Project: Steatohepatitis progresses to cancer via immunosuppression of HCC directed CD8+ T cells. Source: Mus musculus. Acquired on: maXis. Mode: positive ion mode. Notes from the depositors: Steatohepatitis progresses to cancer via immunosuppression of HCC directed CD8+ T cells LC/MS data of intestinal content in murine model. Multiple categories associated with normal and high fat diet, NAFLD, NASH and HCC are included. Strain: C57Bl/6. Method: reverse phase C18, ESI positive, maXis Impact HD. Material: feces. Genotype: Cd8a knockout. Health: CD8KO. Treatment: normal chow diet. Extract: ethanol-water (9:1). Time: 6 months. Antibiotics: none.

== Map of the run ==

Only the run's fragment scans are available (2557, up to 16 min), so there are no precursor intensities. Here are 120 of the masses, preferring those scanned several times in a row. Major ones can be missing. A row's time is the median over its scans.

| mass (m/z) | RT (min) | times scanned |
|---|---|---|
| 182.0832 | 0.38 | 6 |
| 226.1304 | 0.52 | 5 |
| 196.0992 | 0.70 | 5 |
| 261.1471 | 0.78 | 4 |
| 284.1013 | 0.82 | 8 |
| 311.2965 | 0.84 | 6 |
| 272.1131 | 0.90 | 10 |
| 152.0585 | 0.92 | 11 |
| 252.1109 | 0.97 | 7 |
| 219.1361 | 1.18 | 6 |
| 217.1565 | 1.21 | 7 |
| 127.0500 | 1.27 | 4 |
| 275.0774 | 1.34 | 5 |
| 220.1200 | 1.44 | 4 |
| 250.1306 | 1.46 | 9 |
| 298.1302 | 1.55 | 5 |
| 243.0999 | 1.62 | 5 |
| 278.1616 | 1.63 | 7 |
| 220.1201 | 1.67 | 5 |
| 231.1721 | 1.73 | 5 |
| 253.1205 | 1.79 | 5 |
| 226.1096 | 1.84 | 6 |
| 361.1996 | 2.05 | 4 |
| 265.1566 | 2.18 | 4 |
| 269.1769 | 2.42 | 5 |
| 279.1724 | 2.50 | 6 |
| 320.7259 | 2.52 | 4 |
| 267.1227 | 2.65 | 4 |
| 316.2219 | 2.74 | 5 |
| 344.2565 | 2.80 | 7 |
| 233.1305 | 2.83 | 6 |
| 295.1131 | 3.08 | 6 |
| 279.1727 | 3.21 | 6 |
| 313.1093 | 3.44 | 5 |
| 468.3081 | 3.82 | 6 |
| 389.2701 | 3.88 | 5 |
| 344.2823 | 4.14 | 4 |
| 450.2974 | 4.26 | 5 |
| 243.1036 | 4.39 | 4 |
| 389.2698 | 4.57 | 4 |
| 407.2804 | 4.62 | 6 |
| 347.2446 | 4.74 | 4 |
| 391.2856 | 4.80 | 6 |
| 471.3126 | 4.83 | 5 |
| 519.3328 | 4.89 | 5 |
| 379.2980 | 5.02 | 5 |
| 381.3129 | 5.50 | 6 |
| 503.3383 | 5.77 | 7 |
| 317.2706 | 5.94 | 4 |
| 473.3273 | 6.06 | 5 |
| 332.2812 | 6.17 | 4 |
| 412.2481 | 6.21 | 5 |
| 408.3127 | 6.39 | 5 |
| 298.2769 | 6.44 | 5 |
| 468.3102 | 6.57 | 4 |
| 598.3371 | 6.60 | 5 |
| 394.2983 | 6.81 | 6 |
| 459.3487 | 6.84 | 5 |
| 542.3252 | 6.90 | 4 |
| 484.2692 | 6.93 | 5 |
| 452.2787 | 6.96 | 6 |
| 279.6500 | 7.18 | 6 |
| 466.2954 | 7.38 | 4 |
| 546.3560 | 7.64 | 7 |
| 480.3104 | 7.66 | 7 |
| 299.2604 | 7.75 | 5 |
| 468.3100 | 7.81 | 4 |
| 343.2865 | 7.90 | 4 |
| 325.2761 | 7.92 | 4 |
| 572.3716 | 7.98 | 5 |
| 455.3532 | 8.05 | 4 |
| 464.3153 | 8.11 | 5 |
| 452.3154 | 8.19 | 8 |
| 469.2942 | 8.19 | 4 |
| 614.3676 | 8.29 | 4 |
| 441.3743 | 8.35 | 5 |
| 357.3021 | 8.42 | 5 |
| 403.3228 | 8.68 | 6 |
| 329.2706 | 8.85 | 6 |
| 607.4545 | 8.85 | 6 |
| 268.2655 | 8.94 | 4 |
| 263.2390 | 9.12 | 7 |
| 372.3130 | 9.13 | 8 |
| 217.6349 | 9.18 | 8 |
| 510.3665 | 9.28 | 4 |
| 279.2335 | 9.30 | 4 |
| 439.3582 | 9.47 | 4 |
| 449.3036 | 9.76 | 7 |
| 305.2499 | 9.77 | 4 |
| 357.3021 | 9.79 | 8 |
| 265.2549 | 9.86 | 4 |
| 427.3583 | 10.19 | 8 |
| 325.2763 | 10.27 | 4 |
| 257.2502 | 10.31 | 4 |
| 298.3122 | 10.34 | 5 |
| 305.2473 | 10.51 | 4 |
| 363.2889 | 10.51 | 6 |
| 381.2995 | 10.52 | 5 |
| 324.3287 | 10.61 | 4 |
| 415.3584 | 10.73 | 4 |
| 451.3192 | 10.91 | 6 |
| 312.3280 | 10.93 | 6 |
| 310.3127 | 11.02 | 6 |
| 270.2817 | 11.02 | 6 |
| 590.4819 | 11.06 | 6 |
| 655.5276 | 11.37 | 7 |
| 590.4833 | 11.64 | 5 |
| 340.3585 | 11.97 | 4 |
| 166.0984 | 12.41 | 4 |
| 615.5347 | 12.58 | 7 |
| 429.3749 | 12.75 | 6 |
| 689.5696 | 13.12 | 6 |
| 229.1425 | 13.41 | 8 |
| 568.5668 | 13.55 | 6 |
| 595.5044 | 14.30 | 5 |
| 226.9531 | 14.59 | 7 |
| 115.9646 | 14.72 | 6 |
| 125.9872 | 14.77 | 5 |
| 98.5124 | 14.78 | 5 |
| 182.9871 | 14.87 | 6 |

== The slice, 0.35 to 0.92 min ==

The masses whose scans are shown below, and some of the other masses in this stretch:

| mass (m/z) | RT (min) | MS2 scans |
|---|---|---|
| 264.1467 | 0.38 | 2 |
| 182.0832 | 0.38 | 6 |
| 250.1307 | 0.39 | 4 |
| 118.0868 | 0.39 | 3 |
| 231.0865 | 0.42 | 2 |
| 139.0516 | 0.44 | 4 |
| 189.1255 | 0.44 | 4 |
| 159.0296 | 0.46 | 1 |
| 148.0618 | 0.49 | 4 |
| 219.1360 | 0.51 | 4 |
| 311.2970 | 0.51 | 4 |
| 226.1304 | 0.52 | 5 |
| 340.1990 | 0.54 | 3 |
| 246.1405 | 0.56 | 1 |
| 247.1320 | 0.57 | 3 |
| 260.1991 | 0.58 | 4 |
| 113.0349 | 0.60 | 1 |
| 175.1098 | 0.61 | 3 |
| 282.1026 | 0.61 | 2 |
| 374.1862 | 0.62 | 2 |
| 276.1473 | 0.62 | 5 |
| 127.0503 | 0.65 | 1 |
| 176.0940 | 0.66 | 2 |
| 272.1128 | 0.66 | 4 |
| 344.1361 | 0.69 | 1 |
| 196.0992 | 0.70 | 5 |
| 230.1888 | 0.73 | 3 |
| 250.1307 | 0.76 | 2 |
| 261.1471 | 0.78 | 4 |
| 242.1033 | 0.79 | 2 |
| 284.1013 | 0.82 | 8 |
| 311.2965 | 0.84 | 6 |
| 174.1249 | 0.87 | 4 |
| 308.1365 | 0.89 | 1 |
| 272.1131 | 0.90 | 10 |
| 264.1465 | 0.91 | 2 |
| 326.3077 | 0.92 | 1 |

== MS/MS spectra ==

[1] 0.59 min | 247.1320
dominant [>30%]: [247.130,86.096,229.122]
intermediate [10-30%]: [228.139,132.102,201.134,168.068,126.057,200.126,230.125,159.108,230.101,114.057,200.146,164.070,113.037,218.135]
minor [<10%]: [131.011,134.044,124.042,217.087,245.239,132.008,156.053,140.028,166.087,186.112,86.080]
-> Ion formula C10H19N2O5+; adduct and structure open. A better scan would help confirm this.

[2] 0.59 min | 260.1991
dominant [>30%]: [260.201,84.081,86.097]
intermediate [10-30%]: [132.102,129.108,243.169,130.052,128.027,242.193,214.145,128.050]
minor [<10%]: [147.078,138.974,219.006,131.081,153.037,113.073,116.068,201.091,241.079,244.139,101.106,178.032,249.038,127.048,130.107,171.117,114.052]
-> Tentatively Lysyl-Isoleucine, CCC(C)C(NC(=O)C(N)CCCCN)C(=O)O or a related isomer (C12H25N3O3, [M+H]+). (p = 0.58). Class: Carboxylic acids and derivatives.
Assigned peaks: 84.081 C5H10N+; 86.097 C5H12N+; 113.073 C5H9N2O+; 128.050 C9H6N+; 130.052 C5H8NO3+; 131.081 C5H11N2O2+; 132.102 C6H14NO2+; 147.078 C5H11N2O3+; 214.145 C11H20NO3+; 260.201 C12H26N3O3+ precursor

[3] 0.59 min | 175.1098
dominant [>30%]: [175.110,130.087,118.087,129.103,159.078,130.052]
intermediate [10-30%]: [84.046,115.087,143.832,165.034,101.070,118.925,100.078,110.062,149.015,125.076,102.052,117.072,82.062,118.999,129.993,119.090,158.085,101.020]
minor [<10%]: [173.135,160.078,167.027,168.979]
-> C7H15N2O3+; most likely C7H14N2O3 as [M+H]+. No structure assigned. A better scan would help confirm this. (p = 0.84).
Assigned peaks: 84.046 C4H6NO+; 101.070 C4H9N2O+; 115.087 C5H11N2O+; 118.087 C5H12NO2+; 129.103 C6H13N2O+; 130.052 C5H8NO3+; 130.087 C6H12NO2+; 159.078 C6H11N2O3+; 175.110 C7H15N2O3+ precursor
Ranked candidates for C7H14N2O3 [M+H]+: Theanine, CCNC(=O)CCC(N)C(=O)O, p=0.23; something else, p=0.77

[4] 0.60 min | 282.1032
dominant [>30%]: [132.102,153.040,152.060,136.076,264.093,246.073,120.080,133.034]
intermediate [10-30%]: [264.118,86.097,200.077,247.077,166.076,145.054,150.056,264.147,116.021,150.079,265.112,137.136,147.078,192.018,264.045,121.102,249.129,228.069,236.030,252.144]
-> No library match. No formula scored well. Neutral losses: H2O to 264.093. Fragments with one fitting formula: 121.102 C9H13+, 86.097 C5H12N+. Commonly read as 86.097 (leucine or isoleucine immonium), though other structures fit.

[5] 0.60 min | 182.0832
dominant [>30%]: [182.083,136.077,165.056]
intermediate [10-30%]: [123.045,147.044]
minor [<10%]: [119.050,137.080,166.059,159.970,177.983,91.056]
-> [M+H]+ of C9H11NO3, probably Tyrosine, NC(Cc1ccc(O)cc1)C(=O)O. (p = 0.90). Class: Carboxylic acids and derivatives.
Assigned peaks: 119.050 C8H7O+; 123.045 C7H7O2+; 136.077 C8H10NO+ tyrosine immonium; 147.044 C9H7O2+; 165.056 C9H9O3+; 182.083 C9H12NO3+ precursor
Ranked candidates for C9H11NO3 [M+H]+: Tyrosine, NC(Cc1ccc(O)cc1)C(=O)O, p=0.90; something else, p=0.10

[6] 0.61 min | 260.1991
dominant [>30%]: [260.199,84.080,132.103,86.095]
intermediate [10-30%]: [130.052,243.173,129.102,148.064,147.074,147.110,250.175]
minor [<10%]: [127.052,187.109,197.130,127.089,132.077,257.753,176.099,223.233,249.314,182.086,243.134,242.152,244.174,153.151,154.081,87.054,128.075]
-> Tentative composition C12H26N3O3+.

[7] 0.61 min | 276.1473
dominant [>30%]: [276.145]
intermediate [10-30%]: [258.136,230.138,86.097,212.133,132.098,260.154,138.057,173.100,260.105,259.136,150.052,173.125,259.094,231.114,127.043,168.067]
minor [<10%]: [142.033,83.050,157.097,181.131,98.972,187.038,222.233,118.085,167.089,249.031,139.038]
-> Tentative composition C12H22NO6+. A better scan would help confirm this.

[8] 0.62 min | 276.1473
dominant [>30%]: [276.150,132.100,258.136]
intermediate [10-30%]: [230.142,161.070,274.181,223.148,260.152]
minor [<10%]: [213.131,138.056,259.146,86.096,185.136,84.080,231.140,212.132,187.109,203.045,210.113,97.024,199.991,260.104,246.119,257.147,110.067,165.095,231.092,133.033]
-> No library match. No formula scored well. Neutral losses: H2O to 258.136, C2H7N to 231.092, CH2O2 to 230.142, CH2O2 + H2O to 212.132. Fragments with one fitting formula: 86.096 C5H12N+, 84.080 C5H10N+. Commonly read as 86.096 (leucine or isoleucine immonium), 84.080 (lysine or pipecolate immonium), though other structures fit.

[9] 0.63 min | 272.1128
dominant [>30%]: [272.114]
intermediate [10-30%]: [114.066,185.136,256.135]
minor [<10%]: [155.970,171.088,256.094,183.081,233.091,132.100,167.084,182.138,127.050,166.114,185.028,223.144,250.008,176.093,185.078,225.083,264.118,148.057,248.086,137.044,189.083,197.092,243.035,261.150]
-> Ion formula C10H19NNaO6+; adduct and structure open. Another ion of the same compound would help confirm this.

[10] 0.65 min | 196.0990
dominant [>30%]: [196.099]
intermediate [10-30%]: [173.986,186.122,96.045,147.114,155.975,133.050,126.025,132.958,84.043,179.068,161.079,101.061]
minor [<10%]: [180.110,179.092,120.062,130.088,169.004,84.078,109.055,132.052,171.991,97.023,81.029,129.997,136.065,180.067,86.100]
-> Tentative composition C10H14NO3+. A better scan would help confirm this.

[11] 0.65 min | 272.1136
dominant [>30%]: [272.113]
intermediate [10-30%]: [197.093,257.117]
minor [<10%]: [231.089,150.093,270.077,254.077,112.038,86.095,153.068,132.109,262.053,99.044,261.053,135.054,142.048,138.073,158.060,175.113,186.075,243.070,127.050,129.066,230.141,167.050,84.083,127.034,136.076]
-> Tentative composition C10H19NNaO6+. Another ion of the same compound would help confirm this.

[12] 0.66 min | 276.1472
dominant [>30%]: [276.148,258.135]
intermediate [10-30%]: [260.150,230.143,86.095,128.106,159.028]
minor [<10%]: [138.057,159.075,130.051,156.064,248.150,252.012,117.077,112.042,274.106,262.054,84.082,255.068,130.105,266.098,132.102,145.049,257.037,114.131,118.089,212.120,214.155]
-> Tentative composition C12H22NO6+. A better scan would help confirm this.

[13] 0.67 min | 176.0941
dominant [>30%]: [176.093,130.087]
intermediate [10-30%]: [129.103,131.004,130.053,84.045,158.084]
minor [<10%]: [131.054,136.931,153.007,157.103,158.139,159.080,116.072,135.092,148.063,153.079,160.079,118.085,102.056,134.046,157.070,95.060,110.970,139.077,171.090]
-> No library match. No formula scored well. Neutral losses: H2O to 158.084, C2H4 to 148.063, C2H6O to 130.053, C2H4O2 to 116.072. Fragments with one fitting formula: 116.072 C5H10NO2+, 102.056 C4H8NO2+, 84.045 C4H6NO+. Commonly read as 84.045 (glutamate or glutamine fragment), though other structures fit.

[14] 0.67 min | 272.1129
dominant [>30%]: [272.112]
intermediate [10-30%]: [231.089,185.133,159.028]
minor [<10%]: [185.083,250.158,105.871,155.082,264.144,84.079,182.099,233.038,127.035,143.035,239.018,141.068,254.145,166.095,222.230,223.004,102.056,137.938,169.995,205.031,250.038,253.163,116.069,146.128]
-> Tentative composition C10H19NNaO6+. Another ion of the same compound would help confirm this.

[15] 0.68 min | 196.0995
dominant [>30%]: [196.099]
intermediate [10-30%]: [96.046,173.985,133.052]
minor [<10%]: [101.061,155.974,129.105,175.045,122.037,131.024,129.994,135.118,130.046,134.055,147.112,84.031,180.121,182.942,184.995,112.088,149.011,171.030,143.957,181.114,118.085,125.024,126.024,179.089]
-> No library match. No formula scored well.

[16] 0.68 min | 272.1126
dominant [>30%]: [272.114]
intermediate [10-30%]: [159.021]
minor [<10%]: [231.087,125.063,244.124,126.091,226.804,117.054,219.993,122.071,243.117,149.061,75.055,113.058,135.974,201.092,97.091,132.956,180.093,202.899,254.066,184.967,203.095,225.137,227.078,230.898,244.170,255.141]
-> Tentative composition C10H19NNaO6+. Another ion of the same compound would help confirm this.

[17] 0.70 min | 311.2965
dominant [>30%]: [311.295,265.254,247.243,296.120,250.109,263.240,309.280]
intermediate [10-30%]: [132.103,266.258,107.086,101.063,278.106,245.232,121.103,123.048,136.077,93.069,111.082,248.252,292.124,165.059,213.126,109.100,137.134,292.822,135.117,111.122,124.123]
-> Tentative composition C20H39O2+.

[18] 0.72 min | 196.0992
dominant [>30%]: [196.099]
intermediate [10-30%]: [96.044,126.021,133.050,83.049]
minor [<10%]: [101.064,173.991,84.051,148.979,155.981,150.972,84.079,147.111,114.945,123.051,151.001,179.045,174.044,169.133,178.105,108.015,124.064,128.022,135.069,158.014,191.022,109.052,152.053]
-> Tentative composition C10H14NO3+. A better scan would help confirm this.

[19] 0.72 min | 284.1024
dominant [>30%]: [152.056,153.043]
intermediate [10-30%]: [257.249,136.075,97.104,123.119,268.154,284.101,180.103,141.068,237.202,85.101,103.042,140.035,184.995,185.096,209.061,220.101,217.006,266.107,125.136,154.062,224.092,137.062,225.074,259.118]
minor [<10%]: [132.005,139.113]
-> C10H14N5O5+; most likely C10H13N5O5 as [M+H]+. No structure assigned. A better scan would help confirm this. (p = 0.77).
Assigned peaks: 140.035 C6H6NO3+; 141.068 C6H9N2O2+; 184.995 C4HN4O5+; 284.101 C10H14N5O5+ precursor

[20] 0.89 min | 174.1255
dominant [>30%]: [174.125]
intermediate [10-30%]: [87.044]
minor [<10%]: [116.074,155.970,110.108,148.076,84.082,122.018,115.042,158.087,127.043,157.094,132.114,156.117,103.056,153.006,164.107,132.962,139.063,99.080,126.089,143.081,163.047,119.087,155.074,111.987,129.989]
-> Tentative composition C7H16N3O2+. A better scan would help confirm this.

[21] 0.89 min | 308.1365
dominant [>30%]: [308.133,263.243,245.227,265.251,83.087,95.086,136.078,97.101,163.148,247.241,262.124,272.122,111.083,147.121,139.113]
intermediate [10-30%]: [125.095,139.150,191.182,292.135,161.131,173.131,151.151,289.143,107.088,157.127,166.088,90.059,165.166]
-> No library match. No formula scored well. Fragments with one fitting formula: 97.101 C7H13+, 83.087 C6H11+.

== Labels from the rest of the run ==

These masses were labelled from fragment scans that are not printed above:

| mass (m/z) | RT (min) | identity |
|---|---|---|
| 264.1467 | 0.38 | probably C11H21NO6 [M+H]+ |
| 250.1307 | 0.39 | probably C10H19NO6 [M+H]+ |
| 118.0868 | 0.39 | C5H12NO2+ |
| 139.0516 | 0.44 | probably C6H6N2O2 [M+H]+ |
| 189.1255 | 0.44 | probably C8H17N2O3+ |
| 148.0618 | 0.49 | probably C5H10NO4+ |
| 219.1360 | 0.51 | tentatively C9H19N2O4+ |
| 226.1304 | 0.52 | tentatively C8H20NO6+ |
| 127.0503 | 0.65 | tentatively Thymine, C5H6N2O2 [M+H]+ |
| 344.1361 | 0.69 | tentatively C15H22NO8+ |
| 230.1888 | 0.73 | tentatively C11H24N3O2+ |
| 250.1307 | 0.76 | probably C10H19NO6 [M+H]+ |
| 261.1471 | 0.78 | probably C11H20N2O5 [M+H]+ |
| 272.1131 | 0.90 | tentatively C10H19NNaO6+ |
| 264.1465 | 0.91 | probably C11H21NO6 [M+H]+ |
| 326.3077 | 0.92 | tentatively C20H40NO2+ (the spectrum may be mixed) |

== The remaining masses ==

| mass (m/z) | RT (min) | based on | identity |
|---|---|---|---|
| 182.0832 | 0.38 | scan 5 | likely Tyrosine, C9H11NO3 [M+H]+ |
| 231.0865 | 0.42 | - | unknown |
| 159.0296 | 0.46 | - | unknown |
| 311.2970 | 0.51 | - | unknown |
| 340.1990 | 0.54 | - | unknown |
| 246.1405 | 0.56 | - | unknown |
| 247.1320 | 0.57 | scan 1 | probably C10H19N2O5+ |
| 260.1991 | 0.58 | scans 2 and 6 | tentatively Lysyl-Isoleucine or an isomer, C12H25N3O3 [M+H]+ |
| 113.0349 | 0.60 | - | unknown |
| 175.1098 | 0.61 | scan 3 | probably C7H14N2O3 [M+H]+ |
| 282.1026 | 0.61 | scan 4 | unknown |
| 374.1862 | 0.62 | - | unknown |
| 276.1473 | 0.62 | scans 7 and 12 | tentatively C12H22NO6+ |
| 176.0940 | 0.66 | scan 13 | unknown |
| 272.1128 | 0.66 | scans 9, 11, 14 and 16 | probably C10H19NNaO6+ |
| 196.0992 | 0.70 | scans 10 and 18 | tentatively C10H14NO3+ |
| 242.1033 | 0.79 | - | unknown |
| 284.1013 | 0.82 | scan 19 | probably C10H13N5O5 [M+H]+ |
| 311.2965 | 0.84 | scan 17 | tentatively C20H39O2+ |
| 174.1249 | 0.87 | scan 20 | tentatively C7H16N3O2+ |
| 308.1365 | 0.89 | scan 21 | unknown |